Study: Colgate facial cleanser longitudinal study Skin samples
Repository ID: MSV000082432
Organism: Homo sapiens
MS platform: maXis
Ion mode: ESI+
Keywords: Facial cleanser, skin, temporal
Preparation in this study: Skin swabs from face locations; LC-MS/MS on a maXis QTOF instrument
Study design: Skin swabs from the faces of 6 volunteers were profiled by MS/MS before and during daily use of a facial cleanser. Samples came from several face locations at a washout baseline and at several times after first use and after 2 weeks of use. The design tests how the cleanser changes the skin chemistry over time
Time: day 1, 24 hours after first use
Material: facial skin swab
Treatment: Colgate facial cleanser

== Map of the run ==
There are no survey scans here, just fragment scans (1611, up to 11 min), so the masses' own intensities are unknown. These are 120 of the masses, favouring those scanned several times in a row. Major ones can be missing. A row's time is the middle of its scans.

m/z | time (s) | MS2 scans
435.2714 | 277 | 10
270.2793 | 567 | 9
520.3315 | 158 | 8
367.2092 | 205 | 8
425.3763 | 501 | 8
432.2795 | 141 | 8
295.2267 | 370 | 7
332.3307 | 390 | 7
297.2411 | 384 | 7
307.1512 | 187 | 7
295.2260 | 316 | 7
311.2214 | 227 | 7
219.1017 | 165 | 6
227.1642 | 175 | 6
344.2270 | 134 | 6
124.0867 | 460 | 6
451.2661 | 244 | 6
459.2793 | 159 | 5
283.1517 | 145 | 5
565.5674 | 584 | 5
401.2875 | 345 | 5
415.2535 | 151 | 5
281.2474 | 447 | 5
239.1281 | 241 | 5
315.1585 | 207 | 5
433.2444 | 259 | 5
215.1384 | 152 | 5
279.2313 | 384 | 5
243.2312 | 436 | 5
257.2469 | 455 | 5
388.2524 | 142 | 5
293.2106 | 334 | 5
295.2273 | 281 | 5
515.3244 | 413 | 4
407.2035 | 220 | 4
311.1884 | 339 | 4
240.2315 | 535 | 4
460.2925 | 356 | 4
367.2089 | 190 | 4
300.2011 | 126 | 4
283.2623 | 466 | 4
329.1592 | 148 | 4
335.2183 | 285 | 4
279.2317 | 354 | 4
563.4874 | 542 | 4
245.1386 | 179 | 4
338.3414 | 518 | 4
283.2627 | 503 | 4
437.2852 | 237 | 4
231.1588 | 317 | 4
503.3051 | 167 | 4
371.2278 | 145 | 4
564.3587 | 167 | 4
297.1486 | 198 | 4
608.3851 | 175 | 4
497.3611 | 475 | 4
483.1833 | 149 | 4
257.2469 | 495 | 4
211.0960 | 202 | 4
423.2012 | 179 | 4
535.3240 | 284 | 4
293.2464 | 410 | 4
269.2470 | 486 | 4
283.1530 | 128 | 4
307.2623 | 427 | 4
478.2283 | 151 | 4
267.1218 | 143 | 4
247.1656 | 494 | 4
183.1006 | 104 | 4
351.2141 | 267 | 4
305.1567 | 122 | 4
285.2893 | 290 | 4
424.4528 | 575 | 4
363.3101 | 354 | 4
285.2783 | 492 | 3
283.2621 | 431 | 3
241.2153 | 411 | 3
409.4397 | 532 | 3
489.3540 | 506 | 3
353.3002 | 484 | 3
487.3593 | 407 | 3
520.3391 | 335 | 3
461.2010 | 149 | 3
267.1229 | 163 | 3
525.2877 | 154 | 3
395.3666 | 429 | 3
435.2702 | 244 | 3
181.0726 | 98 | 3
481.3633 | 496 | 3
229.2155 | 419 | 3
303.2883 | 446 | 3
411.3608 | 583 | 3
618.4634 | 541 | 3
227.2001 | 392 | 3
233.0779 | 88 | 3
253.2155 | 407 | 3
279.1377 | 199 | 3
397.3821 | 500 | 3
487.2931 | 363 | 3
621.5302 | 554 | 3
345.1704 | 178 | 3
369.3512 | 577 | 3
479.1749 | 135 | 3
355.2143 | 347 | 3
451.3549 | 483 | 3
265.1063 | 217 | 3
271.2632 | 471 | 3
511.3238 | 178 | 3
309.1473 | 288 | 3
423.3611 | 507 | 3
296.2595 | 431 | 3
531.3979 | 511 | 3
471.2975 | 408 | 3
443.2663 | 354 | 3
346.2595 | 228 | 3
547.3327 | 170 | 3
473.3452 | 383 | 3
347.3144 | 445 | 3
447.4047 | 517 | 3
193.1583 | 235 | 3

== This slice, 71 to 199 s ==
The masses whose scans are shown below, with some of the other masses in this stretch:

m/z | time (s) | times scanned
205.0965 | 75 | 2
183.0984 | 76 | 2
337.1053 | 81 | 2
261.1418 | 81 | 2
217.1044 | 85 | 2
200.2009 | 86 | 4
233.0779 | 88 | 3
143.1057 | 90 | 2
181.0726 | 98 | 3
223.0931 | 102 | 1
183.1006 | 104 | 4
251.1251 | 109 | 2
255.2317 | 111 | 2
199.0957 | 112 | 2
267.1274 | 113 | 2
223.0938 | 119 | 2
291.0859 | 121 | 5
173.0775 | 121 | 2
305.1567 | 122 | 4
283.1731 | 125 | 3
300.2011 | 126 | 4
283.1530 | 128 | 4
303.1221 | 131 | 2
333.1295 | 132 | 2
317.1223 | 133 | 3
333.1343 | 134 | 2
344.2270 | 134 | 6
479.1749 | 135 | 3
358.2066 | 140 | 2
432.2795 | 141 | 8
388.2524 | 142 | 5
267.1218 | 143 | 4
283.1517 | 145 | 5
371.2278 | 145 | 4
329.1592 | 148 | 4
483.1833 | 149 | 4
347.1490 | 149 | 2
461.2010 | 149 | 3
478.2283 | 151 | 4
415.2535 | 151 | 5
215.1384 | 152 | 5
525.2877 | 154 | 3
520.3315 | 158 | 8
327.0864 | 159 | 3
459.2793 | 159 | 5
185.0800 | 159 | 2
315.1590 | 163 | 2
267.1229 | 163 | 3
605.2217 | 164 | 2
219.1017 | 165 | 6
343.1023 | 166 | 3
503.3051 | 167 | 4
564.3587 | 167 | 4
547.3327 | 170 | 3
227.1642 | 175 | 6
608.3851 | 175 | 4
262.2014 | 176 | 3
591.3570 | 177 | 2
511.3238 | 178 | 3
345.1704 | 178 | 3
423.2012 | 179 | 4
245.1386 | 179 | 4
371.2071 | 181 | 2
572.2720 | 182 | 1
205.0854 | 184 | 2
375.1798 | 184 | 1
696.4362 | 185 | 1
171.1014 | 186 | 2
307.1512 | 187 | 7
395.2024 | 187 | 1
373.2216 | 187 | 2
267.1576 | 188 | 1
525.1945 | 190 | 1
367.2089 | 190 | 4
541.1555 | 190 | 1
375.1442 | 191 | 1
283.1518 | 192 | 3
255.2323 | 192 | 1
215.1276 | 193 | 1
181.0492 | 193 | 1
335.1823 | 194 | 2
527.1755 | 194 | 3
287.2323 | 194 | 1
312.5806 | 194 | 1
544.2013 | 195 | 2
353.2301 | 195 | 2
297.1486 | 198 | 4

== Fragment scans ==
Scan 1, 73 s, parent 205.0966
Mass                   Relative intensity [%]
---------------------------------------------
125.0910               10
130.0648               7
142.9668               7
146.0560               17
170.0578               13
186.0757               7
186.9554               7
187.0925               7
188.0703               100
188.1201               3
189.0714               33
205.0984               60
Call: [M+H]+ of C11H12N2O2; a weak lead is Tryptophan, NC(Cc1c[nH]c2ccccc12)C(=O)O or something close to it. This scan alone may not settle the call.
Annotated peaks: 205.0984 = precursor; 188.0703 = C11H10NO2+ loss of NH3; 130.0648 = C9H8N+ loss of C2H5NO2
Chance of each structure for C11H12N2O2 [M+H]+: 0.41 Tryptophan, NC(Cc1c[nH]c2ccccc12)C(=O)O; 0.59 none of these

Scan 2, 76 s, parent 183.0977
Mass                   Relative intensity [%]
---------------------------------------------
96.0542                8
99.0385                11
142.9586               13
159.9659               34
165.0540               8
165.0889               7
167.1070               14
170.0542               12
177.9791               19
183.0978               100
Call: Ion formula probably C6H11N6O+. This scan alone may not settle the call.

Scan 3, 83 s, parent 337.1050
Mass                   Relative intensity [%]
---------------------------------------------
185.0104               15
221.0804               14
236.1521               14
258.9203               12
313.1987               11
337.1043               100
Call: Ion formula probably C18H18NaO5+. Another ion of the same compound would help confirm this.

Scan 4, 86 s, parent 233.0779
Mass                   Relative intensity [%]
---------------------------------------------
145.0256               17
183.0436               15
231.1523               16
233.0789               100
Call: Ion formula probably C11H14NaO4+. Another ion of the same compound would help confirm this.

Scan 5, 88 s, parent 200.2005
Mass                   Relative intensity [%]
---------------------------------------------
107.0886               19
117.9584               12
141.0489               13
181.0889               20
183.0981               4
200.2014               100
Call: Ion formula C12H26NO+; adduct and structure open.

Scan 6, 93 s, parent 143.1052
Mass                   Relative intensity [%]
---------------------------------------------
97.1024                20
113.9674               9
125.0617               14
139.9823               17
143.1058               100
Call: Ion formula probably C8H15O2+. This scan alone may not settle the call.

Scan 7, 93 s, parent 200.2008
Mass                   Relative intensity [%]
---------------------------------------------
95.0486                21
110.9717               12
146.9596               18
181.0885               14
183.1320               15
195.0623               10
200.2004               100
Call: Ion formula probably C12H26NO+.

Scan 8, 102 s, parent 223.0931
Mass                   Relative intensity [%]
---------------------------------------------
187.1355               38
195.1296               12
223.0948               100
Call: Ion formula probably C10H16NaO4+. This scan alone may not settle the call.

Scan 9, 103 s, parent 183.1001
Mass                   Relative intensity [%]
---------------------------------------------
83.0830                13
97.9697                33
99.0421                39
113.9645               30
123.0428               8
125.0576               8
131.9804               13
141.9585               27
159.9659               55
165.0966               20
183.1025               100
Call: Ion formula probably C10H15O3+. This scan alone may not settle the call. Some main peaks are unassigned, so the spectrum may be mixed.

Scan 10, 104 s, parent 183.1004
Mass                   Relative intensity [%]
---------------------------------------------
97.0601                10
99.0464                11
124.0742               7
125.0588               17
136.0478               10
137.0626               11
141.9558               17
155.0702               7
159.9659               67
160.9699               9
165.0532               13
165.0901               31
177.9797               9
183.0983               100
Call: Losses from the precursor: H2O to 165.0901, C2H4 to 155.0702.

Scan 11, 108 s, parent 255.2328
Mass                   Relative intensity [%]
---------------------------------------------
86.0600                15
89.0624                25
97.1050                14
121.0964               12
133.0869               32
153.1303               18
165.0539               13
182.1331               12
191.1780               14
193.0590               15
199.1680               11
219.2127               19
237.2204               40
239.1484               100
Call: Ion formula C16H31O2+; adduct and structure open. This scan alone may not settle the call. Some main peaks are unassigned, so the spectrum may be mixed.

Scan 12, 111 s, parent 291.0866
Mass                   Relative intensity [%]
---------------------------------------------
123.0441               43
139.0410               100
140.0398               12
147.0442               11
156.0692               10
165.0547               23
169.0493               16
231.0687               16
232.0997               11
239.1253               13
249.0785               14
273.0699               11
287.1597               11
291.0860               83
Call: Ion formula C15H15O6+; adduct and structure open. This scan alone may not settle the call.

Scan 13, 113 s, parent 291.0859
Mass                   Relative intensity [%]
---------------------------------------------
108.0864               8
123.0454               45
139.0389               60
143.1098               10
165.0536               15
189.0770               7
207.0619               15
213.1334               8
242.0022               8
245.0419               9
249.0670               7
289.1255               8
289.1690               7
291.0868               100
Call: [M+H]+ of C15H14O6; a weak lead is epicatechin, Oc1cc(O)c2c(c1)OC(c1ccc(O)c(O)c1)C(O)C2 or something close to it.

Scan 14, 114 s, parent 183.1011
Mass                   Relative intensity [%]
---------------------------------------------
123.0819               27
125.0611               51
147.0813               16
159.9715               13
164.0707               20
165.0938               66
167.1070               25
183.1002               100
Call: Ion formula C10H15O3+; adduct and structure open. This scan alone may not settle the call.

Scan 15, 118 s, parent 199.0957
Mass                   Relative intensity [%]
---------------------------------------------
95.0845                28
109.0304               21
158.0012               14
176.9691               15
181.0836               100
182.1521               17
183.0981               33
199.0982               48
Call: Ion formula probably C10H15O4+. This scan alone may not settle the call.

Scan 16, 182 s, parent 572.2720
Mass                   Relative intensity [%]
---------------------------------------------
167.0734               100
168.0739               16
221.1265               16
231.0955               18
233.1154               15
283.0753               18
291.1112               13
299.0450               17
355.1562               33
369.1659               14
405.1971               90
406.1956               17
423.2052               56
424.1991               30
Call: Ion formula C27H42NO12+; adduct and structure open. This scan alone may not settle the call.
Annotated peaks: 424.1991 = C21H30NO8+ loss of C6H12O4; 405.1971 = C15H33O12+ loss of C12H9N; 283.0753 = C20H11O2+; 233.1154 = C14H17O3+

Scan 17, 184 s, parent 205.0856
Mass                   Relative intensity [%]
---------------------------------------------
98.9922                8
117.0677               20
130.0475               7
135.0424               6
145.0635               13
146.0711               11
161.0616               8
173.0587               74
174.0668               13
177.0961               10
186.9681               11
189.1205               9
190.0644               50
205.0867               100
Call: Ion formula C12H13O3+; adduct and structure open. This scan alone may not settle the call.

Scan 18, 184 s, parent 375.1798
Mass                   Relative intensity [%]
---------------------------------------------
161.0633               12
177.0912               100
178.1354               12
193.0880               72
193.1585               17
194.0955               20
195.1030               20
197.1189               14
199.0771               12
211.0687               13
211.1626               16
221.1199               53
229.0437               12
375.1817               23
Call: Ion formula C21H27O6+; adduct and structure open. This scan alone may not settle the call. Some main peaks are unassigned, so the spectrum may be mixed.

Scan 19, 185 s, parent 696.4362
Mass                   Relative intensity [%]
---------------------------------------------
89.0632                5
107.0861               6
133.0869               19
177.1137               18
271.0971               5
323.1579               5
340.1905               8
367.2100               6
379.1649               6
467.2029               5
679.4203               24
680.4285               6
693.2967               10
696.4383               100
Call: Ion formula probably C30H66NO16+. This scan alone may not settle the call.

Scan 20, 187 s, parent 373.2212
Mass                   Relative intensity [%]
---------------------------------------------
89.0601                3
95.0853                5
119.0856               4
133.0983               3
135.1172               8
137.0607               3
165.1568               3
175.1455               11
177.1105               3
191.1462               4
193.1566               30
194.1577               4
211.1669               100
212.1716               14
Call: Ion formula C19H33O7+; adduct and structure open. This scan alone may not settle the call. Some main peaks are unassigned, so the spectrum may be mixed.

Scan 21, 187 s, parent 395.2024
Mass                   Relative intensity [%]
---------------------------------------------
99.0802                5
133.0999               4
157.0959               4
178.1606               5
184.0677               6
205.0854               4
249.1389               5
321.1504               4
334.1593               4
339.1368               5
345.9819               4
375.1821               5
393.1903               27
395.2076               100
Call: Ion formula C19H32NaO7+; adduct and structure open. Another ion of the same compound would help confirm this.

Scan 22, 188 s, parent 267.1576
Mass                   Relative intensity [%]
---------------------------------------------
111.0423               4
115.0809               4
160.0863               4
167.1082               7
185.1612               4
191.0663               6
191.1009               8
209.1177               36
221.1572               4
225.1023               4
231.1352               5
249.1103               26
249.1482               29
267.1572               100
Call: Ion formula probably C15H23O4+.

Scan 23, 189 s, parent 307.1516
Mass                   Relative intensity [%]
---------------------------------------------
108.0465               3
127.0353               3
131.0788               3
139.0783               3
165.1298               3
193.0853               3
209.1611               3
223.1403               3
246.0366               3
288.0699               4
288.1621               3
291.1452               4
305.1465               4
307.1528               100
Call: Ion formula probably C15H24NaO5+. This scan alone may not settle the call.

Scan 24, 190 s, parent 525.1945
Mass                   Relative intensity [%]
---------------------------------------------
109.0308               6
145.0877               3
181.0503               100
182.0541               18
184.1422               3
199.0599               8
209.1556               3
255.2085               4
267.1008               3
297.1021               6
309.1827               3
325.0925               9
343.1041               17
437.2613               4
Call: Ion formula probably C25H33O12+.
Annotated peaks: 343.1041 = C15H19O9+ loss of C10H14O3; 325.0925 = C15H17O8+; 199.0599 = C9H11O5+; 181.0503 = C9H9O4+

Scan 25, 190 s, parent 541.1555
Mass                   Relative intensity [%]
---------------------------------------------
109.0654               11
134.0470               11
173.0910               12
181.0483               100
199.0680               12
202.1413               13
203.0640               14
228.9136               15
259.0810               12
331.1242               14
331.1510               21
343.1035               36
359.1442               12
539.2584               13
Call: Ion formula probably C24H29O14+. This scan alone may not settle the call.

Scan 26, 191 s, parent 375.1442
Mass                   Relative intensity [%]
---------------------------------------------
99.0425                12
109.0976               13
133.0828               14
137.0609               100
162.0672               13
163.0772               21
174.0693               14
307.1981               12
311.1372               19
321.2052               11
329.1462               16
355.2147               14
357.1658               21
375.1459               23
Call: Ion formula probably C20H23O7+. This scan alone may not settle the call. Some main peaks are unassigned, so the spectrum may be mixed.

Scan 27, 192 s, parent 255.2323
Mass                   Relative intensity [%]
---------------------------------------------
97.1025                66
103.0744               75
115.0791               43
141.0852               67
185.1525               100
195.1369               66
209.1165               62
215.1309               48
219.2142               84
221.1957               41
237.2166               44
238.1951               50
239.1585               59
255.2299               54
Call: Ion formula probably C16H31O2+. This scan alone may not settle the call.

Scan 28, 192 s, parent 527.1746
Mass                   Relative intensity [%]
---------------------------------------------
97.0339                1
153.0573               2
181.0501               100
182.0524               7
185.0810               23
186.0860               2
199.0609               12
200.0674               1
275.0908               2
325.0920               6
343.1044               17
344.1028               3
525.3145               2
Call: [M+H]+ of C24H30O13; a weak lead is COc1cc(C(=O)OCC2OC(Oc3cc(OC)c(OC)c(OC)c3)C(O)C(O)C2O)cc(OC)c1O or something close to it. Class: Tannins.
Annotated peaks: 343.1044 = C15H19O9+ loss of C9H12O4; 325.0920 = C15H17O8+; 199.0609 = C9H11O5+; 185.0810 = C9H13O4+; 181.0501 = C9H9O4+
Chance of each structure for C24H30O13 [M+H]+: 0.12 COc1cc(C(=O)OCC2OC(Oc3cc(OC)c(OC)c(OC)c3)C(O)C(O)C2O)cc(OC)c1O; 0.04 COc1cc(OC)c(OC2OC(COC(=O)c3cc(OC)c(O)c(OC)c3)C(O)C(O)C2O)c(OC)c1 (in silico); 0.84 none of these

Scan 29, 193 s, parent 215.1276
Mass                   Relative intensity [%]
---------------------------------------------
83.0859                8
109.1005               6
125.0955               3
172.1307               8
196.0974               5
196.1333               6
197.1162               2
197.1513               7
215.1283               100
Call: Ion formula probably C11H19O4+. This scan alone may not settle the call.

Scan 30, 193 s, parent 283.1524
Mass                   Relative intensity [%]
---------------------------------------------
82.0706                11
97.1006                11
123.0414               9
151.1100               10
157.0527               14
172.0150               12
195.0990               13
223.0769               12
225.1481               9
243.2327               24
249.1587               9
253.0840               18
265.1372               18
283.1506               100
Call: Losses from the precursor: C5H8O4 to 151.1100. Small ions: 97.1006 C7H13+.

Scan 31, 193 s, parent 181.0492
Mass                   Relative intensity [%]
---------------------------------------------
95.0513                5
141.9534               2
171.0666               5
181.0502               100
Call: Ion formula probably C9H9O4+. May be an in-source fragment.

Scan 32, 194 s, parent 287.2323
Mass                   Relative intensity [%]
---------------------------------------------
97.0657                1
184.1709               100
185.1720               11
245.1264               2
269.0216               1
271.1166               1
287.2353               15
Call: C15H31N2O3+; most likely C15H30N2O3 as [M+H]+. No structure assigned. Class: Carboxylic acids and derivatives.
Annotated peaks: 287.2353 = precursor; 184.1709 = C11H22NO+ loss of C4H9NO2

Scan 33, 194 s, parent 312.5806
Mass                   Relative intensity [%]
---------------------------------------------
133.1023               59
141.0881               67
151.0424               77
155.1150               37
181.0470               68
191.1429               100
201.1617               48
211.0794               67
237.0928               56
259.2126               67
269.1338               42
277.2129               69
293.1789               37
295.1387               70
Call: No confident match or formula.

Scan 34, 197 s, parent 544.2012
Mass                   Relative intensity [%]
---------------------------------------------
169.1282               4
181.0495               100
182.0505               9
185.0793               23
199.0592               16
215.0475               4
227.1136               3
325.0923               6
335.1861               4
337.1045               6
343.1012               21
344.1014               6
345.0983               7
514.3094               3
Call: Elutes with scan 28, and the two masses fit one molecule, C24H30O13, as [M+H]+ there and [M+NH4]+ here. [M+NH4]+ of C24H30O13; a weak lead is COc1cc(C(=O)OCC2OC(Oc3cc(OC)c(OC)c(OC)c3)C(O)C(O)C2O)cc(OC)c1O or something close to it. Class: Tannins.
Annotated peaks: 343.1012 = C15H19O9+; 335.1861 = C19H27O5+; 325.0923 = C15H17O8+; 199.0592 = C9H11O5+; 185.0793 = C9H13O4+; 181.0495 = C9H9O4+
Chance of each structure for C24H30O13 [M+NH4]+: 0.38 COc1cc(C(=O)OCC2OC(Oc3cc(OC)c(OC)c(OC)c3)C(O)C(O)C2O)cc(OC)c1O; 0.62 none of these

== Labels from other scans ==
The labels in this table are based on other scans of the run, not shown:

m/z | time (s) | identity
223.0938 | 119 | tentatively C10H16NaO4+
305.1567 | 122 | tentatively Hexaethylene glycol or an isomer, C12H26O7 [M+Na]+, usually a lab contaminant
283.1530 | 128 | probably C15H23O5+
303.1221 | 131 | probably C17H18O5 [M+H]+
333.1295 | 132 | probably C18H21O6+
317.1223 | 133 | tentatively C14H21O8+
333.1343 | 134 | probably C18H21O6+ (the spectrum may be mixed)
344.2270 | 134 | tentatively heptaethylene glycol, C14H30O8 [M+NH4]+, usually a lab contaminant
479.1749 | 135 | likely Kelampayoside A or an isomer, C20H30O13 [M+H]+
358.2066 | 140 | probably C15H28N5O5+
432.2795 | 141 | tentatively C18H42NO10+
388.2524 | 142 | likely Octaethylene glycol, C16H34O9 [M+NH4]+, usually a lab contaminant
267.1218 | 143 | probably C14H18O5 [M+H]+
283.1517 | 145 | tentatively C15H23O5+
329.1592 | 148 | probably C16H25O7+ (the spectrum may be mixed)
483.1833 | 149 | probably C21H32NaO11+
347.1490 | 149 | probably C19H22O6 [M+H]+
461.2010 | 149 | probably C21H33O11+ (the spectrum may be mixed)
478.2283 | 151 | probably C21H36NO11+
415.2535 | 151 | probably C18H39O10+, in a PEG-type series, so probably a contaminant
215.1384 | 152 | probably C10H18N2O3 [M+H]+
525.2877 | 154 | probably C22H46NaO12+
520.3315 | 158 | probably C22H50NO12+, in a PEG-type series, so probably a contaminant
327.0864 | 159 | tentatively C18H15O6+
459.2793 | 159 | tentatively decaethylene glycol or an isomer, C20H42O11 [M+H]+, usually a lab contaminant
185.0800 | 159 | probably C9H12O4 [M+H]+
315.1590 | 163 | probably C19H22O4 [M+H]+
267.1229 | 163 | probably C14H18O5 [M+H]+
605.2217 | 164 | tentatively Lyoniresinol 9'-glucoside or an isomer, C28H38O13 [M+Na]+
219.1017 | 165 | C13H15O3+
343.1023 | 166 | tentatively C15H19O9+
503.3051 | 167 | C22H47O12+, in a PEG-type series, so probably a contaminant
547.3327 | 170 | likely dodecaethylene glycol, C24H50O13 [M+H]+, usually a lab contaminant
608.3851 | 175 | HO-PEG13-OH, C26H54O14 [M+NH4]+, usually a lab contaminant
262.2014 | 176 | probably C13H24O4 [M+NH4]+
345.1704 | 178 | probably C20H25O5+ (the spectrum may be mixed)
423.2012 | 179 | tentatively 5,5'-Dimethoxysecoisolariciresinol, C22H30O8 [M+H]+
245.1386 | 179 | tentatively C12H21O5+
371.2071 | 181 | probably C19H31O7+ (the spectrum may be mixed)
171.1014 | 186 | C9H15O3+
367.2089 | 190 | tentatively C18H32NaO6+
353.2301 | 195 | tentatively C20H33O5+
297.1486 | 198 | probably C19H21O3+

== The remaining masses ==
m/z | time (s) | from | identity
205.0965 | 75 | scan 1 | tentatively Tryptophan or an isomer, C11H12N2O2 [M+H]+
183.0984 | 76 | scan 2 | tentatively C6H11N6O+
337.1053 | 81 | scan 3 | tentatively C18H18NaO5+
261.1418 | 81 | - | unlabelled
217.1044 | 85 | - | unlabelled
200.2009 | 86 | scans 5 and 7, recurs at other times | probably C12H26NO+ (perhaps background, or a peak's tail)
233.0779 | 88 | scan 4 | tentatively C11H14NaO4+
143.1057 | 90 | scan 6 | tentatively C8H15O2+
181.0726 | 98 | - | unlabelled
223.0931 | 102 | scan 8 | tentatively C10H16NaO4+
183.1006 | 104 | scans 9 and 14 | tentatively C10H15O3+ (the spectrum may be mixed)
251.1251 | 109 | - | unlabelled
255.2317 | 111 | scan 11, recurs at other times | probably C16H31O2+ (the spectrum may be mixed) (perhaps background, or a peak's tail)
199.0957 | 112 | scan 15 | tentatively C10H15O4+
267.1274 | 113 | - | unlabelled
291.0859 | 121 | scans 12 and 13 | tentatively epicatechin or an isomer, C15H14O6 [M+H]+
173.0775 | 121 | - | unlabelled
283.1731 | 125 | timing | probably [M+H]+ of the molecule that gives 305.1567 (tentatively Hexaethylene glycol or an isomer), usually a lab contaminant
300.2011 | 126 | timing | probably [M+NH4]+ of the molecule that gives 305.1567 (tentatively Hexaethylene glycol or an isomer), usually a lab contaminant
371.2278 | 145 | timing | probably [M+H]+ of the molecule that gives 388.2524 (likely Octaethylene glycol), usually a lab contaminant
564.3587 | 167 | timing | probably [M+NH4]+ of the molecule that gives 547.3327 (likely dodecaethylene glycol), usually a lab contaminant
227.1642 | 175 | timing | probably [M+H-H2O]+ of the molecule that gives 262.2014 (C13H24O4)
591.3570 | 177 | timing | probably [M+H]+ of the molecule that gives 608.3851 (HO-PEG13-OH), usually a lab contaminant
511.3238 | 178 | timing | probably [2M+Na]+ of the molecule that gives 262.2014 (C13H24O4)
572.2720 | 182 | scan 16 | probably C27H42NO12+
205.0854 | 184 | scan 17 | probably C12H13O3+
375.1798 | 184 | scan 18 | probably C21H27O6+ (the spectrum may be mixed)
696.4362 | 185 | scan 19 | tentatively C30H66NO16+, in a PEG-type series, so probably a contaminant
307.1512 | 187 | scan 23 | tentatively C15H24NaO5+
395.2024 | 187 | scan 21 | probably C19H32NaO7+
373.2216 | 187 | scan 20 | probably C19H33O7+ (the spectrum may be mixed)
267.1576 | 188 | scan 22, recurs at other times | tentatively C15H23O4+ (perhaps background, or a peak's tail)
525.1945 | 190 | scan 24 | tentatively C25H33O12+
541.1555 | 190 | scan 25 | tentatively C24H29O14+
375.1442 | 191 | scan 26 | tentatively C20H23O7+ (the spectrum may be mixed)
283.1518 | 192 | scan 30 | unlabelled
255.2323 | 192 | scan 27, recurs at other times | tentatively C16H31O2+ (perhaps background, or a peak's tail)
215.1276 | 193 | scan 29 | tentatively C11H19O4+
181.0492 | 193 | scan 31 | tentatively C9H9O4+
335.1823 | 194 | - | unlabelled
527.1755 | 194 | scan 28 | tentatively COc1cc(C(=O)OCC2OC(Oc3cc(OC)c(OC)c(OC)c3)C(O)C(O)C2O)cc(OC)c1O or an isomer, C24H30O13 [M+H]+
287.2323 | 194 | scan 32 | probably C15H30N2O3 [M+H]+
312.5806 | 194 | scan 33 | unlabelled
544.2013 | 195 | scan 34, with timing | probably [M+NH4]+ of the molecule that gives 527.1755 (C24H30O13)

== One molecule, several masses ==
- At 122 s, 3 masses probably come from one molecule, tentatively Hexaethylene glycol or an isomer (C12H26O7), usually a lab contaminant: 305.1567 [M+Na]+, 283.1731 [M+H]+ and 300.2011 [M+NH4]+.
- At 142 s, 2 masses probably come from one molecule, likely Octaethylene glycol (C16H34O9), usually a lab contaminant: 388.2524 [M+NH4]+ and 371.2278 [M+H]+.
- At 170 s, 2 masses probably come from one molecule, likely dodecaethylene glycol (C24H50O13), usually a lab contaminant: 547.3327 [M+H]+ and 564.3587 [M+NH4]+.
- At 175 s, 2 masses probably come from one molecule, HO-PEG13-OH (C26H54O14), usually a lab contaminant: 608.3851 [M+NH4]+ and 591.3570 [M+H]+.
- At 176 s, 3 masses probably come from one molecule, C13H24O4: 262.2014 [M+NH4]+, 227.1642 [M+H-H2O]+ and 511.3238 [2M+Na]+.
- At 194 s, 2 masses probably come from one molecule, tentatively COc1cc(C(=O)OCC2OC(Oc3cc(OC)c(OC)c(OC)c3)C(O)C(O)C2O)cc(OC)c1O or an isomer (C24H30O13): 527.1755 [M+H]+ and 544.2013 [M+NH4]+.